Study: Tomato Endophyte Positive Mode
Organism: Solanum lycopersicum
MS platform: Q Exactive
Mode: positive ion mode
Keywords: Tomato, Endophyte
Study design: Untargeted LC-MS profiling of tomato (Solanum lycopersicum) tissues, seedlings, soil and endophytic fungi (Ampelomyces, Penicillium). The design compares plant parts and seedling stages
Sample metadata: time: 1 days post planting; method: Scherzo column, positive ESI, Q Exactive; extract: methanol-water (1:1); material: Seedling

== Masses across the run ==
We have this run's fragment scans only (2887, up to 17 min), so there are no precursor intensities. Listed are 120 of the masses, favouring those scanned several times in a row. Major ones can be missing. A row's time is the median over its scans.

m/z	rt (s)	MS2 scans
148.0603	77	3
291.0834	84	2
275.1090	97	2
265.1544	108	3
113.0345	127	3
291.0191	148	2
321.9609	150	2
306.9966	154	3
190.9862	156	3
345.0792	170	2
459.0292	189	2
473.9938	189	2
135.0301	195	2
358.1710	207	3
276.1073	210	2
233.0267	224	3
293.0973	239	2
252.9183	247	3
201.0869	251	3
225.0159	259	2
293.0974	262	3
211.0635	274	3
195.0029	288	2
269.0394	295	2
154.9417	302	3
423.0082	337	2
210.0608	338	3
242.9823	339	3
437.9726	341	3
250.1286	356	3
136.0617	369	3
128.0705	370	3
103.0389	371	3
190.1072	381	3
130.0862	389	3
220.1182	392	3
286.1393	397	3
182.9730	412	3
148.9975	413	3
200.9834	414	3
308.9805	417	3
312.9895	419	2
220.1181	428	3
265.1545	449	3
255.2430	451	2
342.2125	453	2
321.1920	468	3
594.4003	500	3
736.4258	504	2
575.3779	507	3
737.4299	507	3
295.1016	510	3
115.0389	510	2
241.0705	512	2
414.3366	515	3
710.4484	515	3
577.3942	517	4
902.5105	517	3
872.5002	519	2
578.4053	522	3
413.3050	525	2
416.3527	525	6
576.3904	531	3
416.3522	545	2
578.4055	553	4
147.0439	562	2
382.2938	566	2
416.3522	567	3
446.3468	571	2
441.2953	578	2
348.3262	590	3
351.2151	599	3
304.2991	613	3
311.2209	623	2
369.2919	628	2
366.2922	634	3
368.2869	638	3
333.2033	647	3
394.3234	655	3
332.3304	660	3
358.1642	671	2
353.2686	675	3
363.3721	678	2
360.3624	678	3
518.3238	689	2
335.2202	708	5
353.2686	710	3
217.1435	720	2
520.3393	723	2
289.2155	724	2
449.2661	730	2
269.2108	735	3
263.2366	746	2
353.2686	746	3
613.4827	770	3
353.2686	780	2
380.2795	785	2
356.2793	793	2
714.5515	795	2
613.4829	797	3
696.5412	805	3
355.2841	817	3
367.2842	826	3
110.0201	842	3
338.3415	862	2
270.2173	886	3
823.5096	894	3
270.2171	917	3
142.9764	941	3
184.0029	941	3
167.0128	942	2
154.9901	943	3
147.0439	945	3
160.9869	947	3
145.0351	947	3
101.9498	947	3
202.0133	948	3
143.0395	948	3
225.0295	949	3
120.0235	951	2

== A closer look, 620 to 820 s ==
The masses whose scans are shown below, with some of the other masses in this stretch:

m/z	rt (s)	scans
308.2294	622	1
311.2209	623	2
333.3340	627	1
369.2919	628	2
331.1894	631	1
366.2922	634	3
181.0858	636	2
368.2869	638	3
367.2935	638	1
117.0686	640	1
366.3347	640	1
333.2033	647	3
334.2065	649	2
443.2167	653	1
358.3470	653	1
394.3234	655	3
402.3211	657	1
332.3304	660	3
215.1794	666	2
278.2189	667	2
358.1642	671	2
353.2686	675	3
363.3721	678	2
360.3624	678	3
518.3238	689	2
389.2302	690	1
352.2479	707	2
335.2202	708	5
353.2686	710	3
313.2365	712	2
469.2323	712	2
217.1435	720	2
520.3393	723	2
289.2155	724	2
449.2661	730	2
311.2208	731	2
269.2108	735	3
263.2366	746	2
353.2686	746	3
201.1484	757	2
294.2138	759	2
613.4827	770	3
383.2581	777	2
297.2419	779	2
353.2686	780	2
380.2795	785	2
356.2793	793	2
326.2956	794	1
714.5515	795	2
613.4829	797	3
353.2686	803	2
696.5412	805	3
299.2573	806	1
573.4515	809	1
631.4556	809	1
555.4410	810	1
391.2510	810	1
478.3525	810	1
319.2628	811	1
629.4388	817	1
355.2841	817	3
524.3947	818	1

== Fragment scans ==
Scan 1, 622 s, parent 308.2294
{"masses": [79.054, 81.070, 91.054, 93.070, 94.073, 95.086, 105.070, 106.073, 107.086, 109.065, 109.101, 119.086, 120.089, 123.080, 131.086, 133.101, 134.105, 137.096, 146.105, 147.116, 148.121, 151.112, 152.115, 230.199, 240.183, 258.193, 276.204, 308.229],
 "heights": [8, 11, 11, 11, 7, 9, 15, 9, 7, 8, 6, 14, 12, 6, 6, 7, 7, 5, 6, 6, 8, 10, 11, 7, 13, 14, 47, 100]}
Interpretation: Ion formula probably C19H31O3+. What was isolated is the M+1 isotope of that ion.

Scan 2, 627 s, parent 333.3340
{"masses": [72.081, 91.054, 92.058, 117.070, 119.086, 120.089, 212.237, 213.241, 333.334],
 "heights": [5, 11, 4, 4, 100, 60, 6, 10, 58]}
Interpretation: Ion formula C23H42N+; adduct and structure open. What was isolated is the M+1 isotope of that ion. (p = 0.98)

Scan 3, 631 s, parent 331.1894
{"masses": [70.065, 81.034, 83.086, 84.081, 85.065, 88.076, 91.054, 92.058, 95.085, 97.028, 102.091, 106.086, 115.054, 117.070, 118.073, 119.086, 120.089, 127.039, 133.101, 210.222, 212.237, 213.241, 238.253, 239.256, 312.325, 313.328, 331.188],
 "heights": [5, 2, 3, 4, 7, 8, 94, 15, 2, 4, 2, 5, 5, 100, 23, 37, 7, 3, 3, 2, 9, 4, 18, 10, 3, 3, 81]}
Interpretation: Likely formula C18H28O4 ([M+Na]+, ion C18H28NaO4+). (p = 0.84).
Annotated peaks: m/z 85.065 C5H9O+; m/z 91.054 C7H7+; m/z 97.028 C5H5O2+; m/z 115.054 C9H7+; m/z 117.070 C9H9+; m/z 119.086 C9H11+; m/z 331.188 C18H28NaO4+ precursor

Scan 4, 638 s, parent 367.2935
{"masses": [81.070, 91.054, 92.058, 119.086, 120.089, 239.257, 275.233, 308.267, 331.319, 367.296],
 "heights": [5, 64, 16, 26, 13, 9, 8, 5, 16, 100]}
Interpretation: Fragments with one fitting formula: 119.086 C9H11+, 91.054 C7H7+, 81.070 C6H9+. Formula: undetermined. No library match.

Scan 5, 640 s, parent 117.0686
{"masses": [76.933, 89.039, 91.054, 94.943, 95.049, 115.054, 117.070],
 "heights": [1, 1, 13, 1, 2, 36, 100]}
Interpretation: Ion formula probably C9H9+.

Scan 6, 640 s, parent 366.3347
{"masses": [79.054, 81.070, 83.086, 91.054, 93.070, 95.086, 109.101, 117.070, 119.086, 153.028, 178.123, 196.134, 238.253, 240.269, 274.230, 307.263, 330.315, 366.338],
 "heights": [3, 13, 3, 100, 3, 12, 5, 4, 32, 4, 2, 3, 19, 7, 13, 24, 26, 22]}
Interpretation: Tentatively the lipid FA 18:2 ester of choline (C23H44NO2, [M]+). (p = 0.50).
Annotated peaks: m/z 81.070 C6H9+; m/z 91.054 C7H7+; m/z 95.086 C7H11+; m/z 109.101 C8H13+; m/z 117.070 C9H9+; m/z 119.086 C9H11+; m/z 238.253 C16H32N+; m/z 240.269 C16H34N+; m/z 307.263 C20H35O2+ (loss of C3H9N); m/z 330.315 C23H40N+ (loss of 2 H2O); m/z 366.338 C23H44NO2+ precursor

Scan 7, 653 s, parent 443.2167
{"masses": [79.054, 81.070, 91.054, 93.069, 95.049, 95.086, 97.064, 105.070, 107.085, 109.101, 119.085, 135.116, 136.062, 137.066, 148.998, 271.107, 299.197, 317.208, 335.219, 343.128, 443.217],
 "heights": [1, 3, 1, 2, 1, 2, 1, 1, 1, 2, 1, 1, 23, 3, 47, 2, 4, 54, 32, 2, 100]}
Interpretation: Fragments with one fitting formula: 136.062 C5H6N5+, 81.070 C6H9+. Formula: undetermined. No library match.

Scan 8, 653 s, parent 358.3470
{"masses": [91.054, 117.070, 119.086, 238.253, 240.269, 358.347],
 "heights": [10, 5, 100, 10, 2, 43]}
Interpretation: Ion formula probably C25H44N+. A better scan would help confirm this. (p = 0.85).
Annotated peaks: m/z 91.054 C7H7+; m/z 117.070 C9H9+; m/z 119.086 C9H11+; m/z 238.253 C16H32N+; m/z 358.347 C25H44N+ precursor

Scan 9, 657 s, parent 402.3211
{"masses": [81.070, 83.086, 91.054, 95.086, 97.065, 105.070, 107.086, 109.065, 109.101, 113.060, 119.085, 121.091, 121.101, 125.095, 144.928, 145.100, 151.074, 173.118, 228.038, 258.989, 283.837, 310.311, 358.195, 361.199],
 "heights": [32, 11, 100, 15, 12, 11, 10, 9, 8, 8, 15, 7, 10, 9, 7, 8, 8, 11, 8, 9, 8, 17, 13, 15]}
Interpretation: Ion formula probably C22H44NO5+. (p = 0.74).
Annotated peaks: m/z 81.070 C6H9+; m/z 83.086 C6H11+; m/z 91.054 C7H7+; m/z 95.086 C7H11+; m/z 97.065 C6H9O+; m/z 105.070 C8H9+; m/z 107.086 C8H11+; m/z 109.065 C7H9O+; m/z 109.101 C8H13+; m/z 113.060 C6H9O2+; m/z 119.085 C9H11+; m/z 121.101 C9H13+; m/z 125.095 C8H13O+; m/z 145.100 C11H13+; m/z 173.118 C9H17O3+; m/z 310.311 C20H40NO+ (loss of C2H4O4)
Ranked candidates for C22H40O5 [M+NH4]+: 0.10 17,20-dimethyl Prostaglandin F1-alpha, CCCCC(C)CC(O)C=CC1C(O)CC(O)C1CCCCCCC(=O)O; 0.04 CCCCC(C)(O)CC=CC1C(O)CC(O)C1CCCCCCC(=O)CO; 0.86 not listed

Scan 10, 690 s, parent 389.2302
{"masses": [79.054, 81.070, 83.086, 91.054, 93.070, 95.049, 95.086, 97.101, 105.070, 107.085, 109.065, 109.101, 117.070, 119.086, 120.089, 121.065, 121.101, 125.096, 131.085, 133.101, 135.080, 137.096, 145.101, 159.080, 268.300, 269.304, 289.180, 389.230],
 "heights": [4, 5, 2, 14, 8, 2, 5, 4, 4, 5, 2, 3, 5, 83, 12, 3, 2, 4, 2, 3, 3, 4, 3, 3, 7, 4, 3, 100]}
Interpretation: Ion formula probably C21H34NaO5+. (p = 0.66).
Annotated peaks: m/z 79.054 C6H7+; m/z 81.070 C6H9+; m/z 91.054 C7H7+; m/z 93.070 C7H9+; m/z 95.086 C7H11+; m/z 97.101 C7H13+; m/z 105.070 C8H9+; m/z 107.085 C8H11+; m/z 117.070 C9H9+; m/z 119.086 C9H11+; m/z 125.096 C8H13O+; m/z 133.101 C10H13+; m/z 135.080 C9H11O+; m/z 137.096 C9H13O+; m/z 289.180 C18H25O3+; m/z 389.230 C21H34NaO5+ precursor
Ranked candidates for C21H34O5 [M+Na]+: 0.10 CC12CCC(O)CC1CCC1C2C(O)CC2(C)C1CCC2(O)C(=O)CO; 0.90 not listed

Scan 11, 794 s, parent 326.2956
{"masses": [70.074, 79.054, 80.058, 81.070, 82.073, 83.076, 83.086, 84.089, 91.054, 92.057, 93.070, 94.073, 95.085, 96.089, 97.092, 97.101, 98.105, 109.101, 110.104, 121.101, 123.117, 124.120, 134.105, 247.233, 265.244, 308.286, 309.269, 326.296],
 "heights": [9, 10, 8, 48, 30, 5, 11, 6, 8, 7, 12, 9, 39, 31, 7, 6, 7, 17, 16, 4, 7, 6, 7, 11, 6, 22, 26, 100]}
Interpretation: Neutral losses: NH3 to 309.269, H2O to 308.286. Fragments with one fitting formula: 123.117 C9H15+, 121.101 C9H13+, 109.101 C8H13+, 97.101 C7H13+, 95.085 C7H11+, 93.070 C7H9+, 91.054 C7H7+, 83.086 C6H11+, 81.070 C6H9+, 79.054 C6H7+. Formula: undetermined. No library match.

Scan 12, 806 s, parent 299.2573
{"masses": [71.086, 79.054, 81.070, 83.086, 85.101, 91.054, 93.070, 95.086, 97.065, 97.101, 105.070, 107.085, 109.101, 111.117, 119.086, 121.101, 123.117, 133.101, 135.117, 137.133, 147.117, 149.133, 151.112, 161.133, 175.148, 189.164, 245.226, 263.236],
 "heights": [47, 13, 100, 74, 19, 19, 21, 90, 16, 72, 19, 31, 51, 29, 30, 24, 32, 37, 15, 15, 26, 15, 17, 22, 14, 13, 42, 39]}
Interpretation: Ion formula C18H35O3+; adduct and structure open. (p = 1.00).
Annotated peaks: m/z 71.086 C5H11+; m/z 79.054 C6H7+; m/z 81.070 C6H9+; m/z 83.086 C6H11+; m/z 85.101 C6H13+; m/z 91.054 C7H7+; m/z 93.070 C7H9+; m/z 95.086 C7H11+; m/z 97.065 C6H9O+; m/z 97.101 C7H13+; m/z 105.070 C8H9+; m/z 107.085 C8H11+; m/z 109.101 C8H13+; m/z 111.117 C8H15+; m/z 119.086 C9H11+; m/z 121.101 C9H13+; m/z 123.117 C9H15+; m/z 133.101 C10H13+; m/z 135.117 C10H15+; m/z 137.133 C10H17+; m/z 147.117 C11H15+; m/z 149.133 C11H17+; m/z 151.112 C10H15O+; m/z 161.133 C12H17+; m/z 245.226 C18H29+ (loss of 3 H2O); m/z 263.236 C18H31O+ (loss of 2 H2O)

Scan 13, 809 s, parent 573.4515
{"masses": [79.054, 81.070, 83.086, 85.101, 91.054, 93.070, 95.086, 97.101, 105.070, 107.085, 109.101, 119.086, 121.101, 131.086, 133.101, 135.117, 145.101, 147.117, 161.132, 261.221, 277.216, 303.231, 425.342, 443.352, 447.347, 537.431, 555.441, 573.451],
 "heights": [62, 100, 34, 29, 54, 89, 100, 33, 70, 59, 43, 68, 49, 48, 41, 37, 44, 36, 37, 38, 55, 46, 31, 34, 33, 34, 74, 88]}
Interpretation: Ion formula probably C36H61O5+. (p = 0.82).
Annotated peaks: m/z 79.054 C6H7+; m/z 81.070 C6H9+; m/z 83.086 C6H11+; m/z 85.101 C6H13+; m/z 91.054 C7H7+; m/z 93.070 C7H9+; m/z 95.086 C7H11+; m/z 97.101 C7H13+; m/z 105.070 C8H9+; m/z 107.085 C8H11+; m/z 109.101 C8H13+; m/z 119.086 C9H11+; m/z 121.101 C9H13+; m/z 131.086 C10H11+; m/z 133.101 C10H13+; m/z 135.117 C10H15+; m/z 145.101 C11H13+; m/z 147.117 C11H15+; m/z 161.132 C12H17+; m/z 261.221 C18H29O+; m/z 277.216 C18H29O2+; m/z 303.231 C20H31O2+; m/z 425.342 C29H45O2+; m/z 443.352 C29H47O3+; m/z 447.347 C28H47O4+; m/z 537.431 C36H57O3+ (loss of 2 H2O); m/z 555.441 C36H59O4+ (loss of H2O); m/z 573.451 C36H61O5+ precursor

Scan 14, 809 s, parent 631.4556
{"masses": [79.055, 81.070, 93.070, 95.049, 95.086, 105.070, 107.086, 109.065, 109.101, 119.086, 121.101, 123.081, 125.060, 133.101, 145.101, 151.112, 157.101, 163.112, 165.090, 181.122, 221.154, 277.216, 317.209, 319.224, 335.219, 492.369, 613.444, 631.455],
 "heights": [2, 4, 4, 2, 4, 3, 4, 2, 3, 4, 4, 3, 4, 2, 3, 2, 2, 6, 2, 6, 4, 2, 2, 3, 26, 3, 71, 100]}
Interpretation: Neutral losses: H2O to 613.444. Fragments with one fitting formula: 163.112 C11H15O+, 125.060 C7H9O2+, 121.101 C9H13+, 119.086 C9H11+, 107.086 C8H11+, 95.086 C7H11+, 93.070 C7H9+, 81.070 C6H9+. Formula candidates: C36H64NaO7+ 0.17. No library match.

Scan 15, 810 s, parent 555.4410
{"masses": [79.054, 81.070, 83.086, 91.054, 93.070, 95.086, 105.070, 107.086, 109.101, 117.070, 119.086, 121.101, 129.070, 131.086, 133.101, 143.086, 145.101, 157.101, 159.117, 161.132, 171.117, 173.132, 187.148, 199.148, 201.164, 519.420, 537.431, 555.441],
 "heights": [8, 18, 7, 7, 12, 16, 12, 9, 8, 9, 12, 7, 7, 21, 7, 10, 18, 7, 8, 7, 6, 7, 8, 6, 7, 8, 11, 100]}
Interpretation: Ion formula C36H59O4+; adduct and structure open. (p = 0.95).
Annotated peaks: m/z 79.054 C6H7+; m/z 81.070 C6H9+; m/z 83.086 C6H11+; m/z 91.054 C7H7+; m/z 93.070 C7H9+; m/z 95.086 C7H11+; m/z 105.070 C8H9+; m/z 107.086 C8H11+; m/z 109.101 C8H13+; m/z 117.070 C9H9+; m/z 119.086 C9H11+; m/z 121.101 C9H13+; m/z 129.070 C10H9+; m/z 131.086 C10H11+; m/z 133.101 C10H13+; m/z 143.086 C11H11+; m/z 145.101 C11H13+; m/z 157.101 C12H13+; m/z 159.117 C12H15+; m/z 161.132 C12H17+; m/z 171.117 C13H15+; m/z 173.132 C13H17+; m/z 187.148 C14H19+; m/z 199.148 C15H19+; m/z 201.164 C15H21+; m/z 519.420 C36H55O2+ (loss of 2 H2O); m/z 537.431 C36H57O3+ (loss of H2O); m/z 555.441 C36H59O4+ precursor

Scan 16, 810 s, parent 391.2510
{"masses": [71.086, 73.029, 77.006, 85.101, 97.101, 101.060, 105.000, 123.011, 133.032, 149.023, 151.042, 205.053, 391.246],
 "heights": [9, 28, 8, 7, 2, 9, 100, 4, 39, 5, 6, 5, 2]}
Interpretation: Likely formula C20H38O5S ([M+H]+, ion C20H39O5S+). (p = 0.82). Class: Carboxylic acids and derivatives.
Annotated peaks: m/z 71.086 C5H11+; m/z 73.029 C3H5O2+; m/z 77.006 C2H5OS+; m/z 85.101 C6H13+; m/z 101.060 C5H9O2+; m/z 105.000 C3H5O2S+; m/z 133.032 C5H9O2S+; m/z 151.042 C5H11O3S+; m/z 205.053 C8H13O4S+

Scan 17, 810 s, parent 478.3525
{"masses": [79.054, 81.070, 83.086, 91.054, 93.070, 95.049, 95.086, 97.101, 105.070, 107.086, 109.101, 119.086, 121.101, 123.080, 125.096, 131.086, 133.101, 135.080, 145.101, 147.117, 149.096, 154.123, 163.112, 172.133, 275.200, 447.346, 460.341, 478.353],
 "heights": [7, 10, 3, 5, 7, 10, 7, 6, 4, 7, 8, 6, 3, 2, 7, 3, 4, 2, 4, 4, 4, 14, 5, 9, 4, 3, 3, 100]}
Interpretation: Ion formula probably C28H48NO5+. (p = 0.78).
Annotated peaks: m/z 79.054 C6H7+; m/z 81.070 C6H9+; m/z 83.086 C6H11+; m/z 91.054 C7H7+; m/z 93.070 C7H9+; m/z 95.049 C6H7O+; m/z 95.086 C7H11+; m/z 97.101 C7H13+; m/z 105.070 C8H9+; m/z 107.086 C8H11+; m/z 109.101 C8H13+; m/z 119.086 C9H11+; m/z 121.101 C9H13+; m/z 123.080 C8H11O+; m/z 125.096 C8H13O+; m/z 131.086 C10H11+; m/z 133.101 C10H13+; m/z 135.080 C9H11O+; m/z 145.101 C11H13+; m/z 147.117 C11H15+; m/z 149.096 C10H13O+; m/z 154.123 C9H16NO+; m/z 163.112 C11H15O+; m/z 172.133 C9H18NO2+; m/z 275.200 C18H27O2+; m/z 460.341 C28H46NO4+ (loss of H2O); m/z 478.353 C28H48NO5+ precursor

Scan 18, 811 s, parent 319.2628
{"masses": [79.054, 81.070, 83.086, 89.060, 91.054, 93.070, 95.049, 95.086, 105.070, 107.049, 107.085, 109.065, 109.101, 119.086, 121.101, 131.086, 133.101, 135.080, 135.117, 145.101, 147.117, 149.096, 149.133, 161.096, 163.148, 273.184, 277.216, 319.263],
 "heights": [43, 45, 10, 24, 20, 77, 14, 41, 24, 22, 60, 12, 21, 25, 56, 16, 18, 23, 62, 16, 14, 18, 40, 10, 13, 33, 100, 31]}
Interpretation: Ion formula C21H35O2+; adduct and structure open. (p = 0.98).
Annotated peaks: m/z 79.054 C6H7+; m/z 81.070 C6H9+; m/z 83.086 C6H11+; m/z 91.054 C7H7+; m/z 93.070 C7H9+; m/z 95.049 C6H7O+; m/z 95.086 C7H11+; m/z 105.070 C8H9+; m/z 107.049 C7H7O+; m/z 107.085 C8H11+; m/z 109.065 C7H9O+; m/z 109.101 C8H13+; m/z 119.086 C9H11+; m/z 121.101 C9H13+; m/z 131.086 C10H11+; m/z 133.101 C10H13+; m/z 135.080 C9H11O+; m/z 135.117 C10H15+; m/z 145.101 C11H13+; m/z 147.117 C11H15+; m/z 149.096 C10H13O+; m/z 149.133 C11H17+; m/z 161.096 C11H13O+; m/z 163.148 C12H19+; m/z 277.216 C18H29O2+ (loss of C3H6); m/z 319.263 C21H35O2+ precursor

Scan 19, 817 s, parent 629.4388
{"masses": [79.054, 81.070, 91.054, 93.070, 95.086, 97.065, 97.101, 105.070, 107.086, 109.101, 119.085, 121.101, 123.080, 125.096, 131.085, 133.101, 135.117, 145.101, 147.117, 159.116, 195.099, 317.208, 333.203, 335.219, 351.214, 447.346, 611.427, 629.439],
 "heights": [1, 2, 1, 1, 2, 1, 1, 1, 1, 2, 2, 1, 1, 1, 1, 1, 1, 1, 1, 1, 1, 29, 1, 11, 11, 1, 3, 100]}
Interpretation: Likely formula C36H62O7 ([M+Na]+, ion C36H62NaO7+). (p = 0.74).
Annotated peaks: m/z 79.054 C6H7+; m/z 81.070 C6H9+; m/z 93.070 C7H9+; m/z 95.086 C7H11+; m/z 105.070 C8H9+; m/z 107.086 C8H11+; m/z 109.101 C8H13+; m/z 119.085 C9H11+; m/z 121.101 C9H13+; m/z 317.208 C18H30NaO3+; m/z 333.203 C18H30NaO4+; m/z 335.219 C18H32NaO4+; m/z 351.214 C18H32NaO5+; m/z 611.427 C36H60NaO6+ (loss of H2O); m/z 629.439 C36H62NaO7+ precursor

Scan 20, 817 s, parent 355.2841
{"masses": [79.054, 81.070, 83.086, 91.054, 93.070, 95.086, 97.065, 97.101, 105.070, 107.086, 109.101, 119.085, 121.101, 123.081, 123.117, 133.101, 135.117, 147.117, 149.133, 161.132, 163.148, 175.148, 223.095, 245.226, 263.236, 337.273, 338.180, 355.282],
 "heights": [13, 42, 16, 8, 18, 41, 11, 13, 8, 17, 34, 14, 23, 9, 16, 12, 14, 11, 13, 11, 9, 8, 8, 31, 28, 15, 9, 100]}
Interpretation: C21H38O4, [M+H]+: MG 18:2 or an isomer (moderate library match). (monoacylglycerol).
Annotated peaks: m/z 79.054 C6H7+; m/z 81.070 C6H9+; m/z 83.086 C6H11+; m/z 91.054 C7H7+; m/z 93.070 C7H9+; m/z 95.086 C7H11+; m/z 97.065 C6H9O+; m/z 97.101 C7H13+; m/z 105.070 C8H9+; m/z 107.086 C8H11+; m/z 109.101 C8H13+; m/z 119.085 C9H11+; m/z 121.101 C9H13+; m/z 123.117 C9H15+; m/z 133.101 C10H13+; m/z 135.117 C10H15+; m/z 147.117 C11H15+; m/z 149.133 C11H17+; m/z 161.132 C12H17+; m/z 163.148 C12H19+; m/z 175.148 C13H19+; m/z 245.226 C18H29+; m/z 263.236 C18H31O+ (loss of C3H8O3); m/z 337.273 C21H37O3+ (loss of H2O); m/z 355.282 C21H39O4+ precursor

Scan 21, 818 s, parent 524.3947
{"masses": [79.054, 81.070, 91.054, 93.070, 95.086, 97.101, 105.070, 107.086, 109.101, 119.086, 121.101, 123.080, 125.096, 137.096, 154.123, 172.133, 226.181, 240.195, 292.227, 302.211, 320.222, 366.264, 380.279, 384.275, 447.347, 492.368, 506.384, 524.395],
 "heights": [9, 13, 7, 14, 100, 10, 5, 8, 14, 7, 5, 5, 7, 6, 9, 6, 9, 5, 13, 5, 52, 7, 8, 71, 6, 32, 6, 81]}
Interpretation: Ion formula C30H54NO6+; adduct and structure open. (p = 0.93).
Annotated peaks: m/z 79.054 C6H7+; m/z 81.070 C6H9+; m/z 91.054 C7H7+; m/z 93.070 C7H9+; m/z 95.086 C7H11+; m/z 97.101 C7H13+; m/z 105.070 C8H9+; m/z 107.086 C8H11+; m/z 109.101 C8H13+; m/z 119.086 C9H11+; m/z 121.101 C9H13+; m/z 123.080 C8H11O+; m/z 125.096 C8H13O+; m/z 137.096 C9H13O+; m/z 154.123 C9H16NO+; m/z 172.133 C9H18NO2+; m/z 226.181 C13H24NO2+; m/z 240.195 C14H26NO2+; m/z 292.227 C18H30NO2+; m/z 320.222 C19H30NO3+; m/z 366.264 C21H36NO4+; m/z 380.279 C22H38NO4+; m/z 384.275 C21H38NO5+; m/z 447.347 C28H47O4+ (loss of C2H7NO2); m/z 492.368 C29H50NO5+ (loss of CH4O); m/z 506.384 C30H52NO5+ (loss of H2O); m/z 524.395 C30H54NO6+ precursor

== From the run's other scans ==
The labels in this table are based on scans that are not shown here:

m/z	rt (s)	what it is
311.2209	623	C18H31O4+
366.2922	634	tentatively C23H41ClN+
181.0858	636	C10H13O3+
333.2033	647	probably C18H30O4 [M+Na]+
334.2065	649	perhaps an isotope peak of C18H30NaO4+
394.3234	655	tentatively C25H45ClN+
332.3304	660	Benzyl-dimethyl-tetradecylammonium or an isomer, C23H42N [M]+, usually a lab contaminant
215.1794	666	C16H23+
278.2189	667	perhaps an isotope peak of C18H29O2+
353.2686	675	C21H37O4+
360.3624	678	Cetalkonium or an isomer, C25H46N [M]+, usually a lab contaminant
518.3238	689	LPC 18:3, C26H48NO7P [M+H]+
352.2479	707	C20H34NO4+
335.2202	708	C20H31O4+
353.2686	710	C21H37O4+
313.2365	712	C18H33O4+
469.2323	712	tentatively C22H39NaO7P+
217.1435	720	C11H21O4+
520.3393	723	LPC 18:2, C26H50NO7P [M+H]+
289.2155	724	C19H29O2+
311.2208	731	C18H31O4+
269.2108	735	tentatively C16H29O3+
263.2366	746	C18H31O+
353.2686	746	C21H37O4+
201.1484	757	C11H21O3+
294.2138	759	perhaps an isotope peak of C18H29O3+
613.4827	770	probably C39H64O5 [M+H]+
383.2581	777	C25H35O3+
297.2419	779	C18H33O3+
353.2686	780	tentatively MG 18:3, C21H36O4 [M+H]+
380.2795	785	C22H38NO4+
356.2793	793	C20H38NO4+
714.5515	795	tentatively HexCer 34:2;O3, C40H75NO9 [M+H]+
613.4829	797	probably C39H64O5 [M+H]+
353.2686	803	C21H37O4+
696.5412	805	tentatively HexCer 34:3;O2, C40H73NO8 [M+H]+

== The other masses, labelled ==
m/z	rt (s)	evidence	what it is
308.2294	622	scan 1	perhaps an isotope peak of C19H31O3+
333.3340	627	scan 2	perhaps an isotope peak of C23H42N+
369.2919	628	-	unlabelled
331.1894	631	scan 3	probably C18H28O4 [M+Na]+
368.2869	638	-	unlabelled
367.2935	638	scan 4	unlabelled
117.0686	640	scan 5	tentatively C9H9+
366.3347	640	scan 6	tentatively FA 18:2 ester of choline, C23H44NO2 [M]+
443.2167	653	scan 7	unlabelled
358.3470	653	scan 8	tentatively C25H44N+
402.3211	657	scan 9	tentatively C22H44NO5+
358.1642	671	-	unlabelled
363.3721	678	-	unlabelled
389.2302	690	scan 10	tentatively C21H34NaO5+
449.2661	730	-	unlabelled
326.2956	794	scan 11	unlabelled
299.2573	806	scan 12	C18H35O3+
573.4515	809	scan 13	tentatively C36H61O5+
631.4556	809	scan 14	unlabelled
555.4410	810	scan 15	C36H59O4+
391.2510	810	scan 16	probably C20H38O5S [M+H]+
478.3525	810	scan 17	tentatively C28H48NO5+
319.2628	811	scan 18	C21H35O2+
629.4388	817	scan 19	probably C36H62O7 [M+Na]+
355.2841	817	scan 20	tentatively MG 18:2 or an isomer, C21H38O4 [M+H]+
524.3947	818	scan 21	C30H54NO6+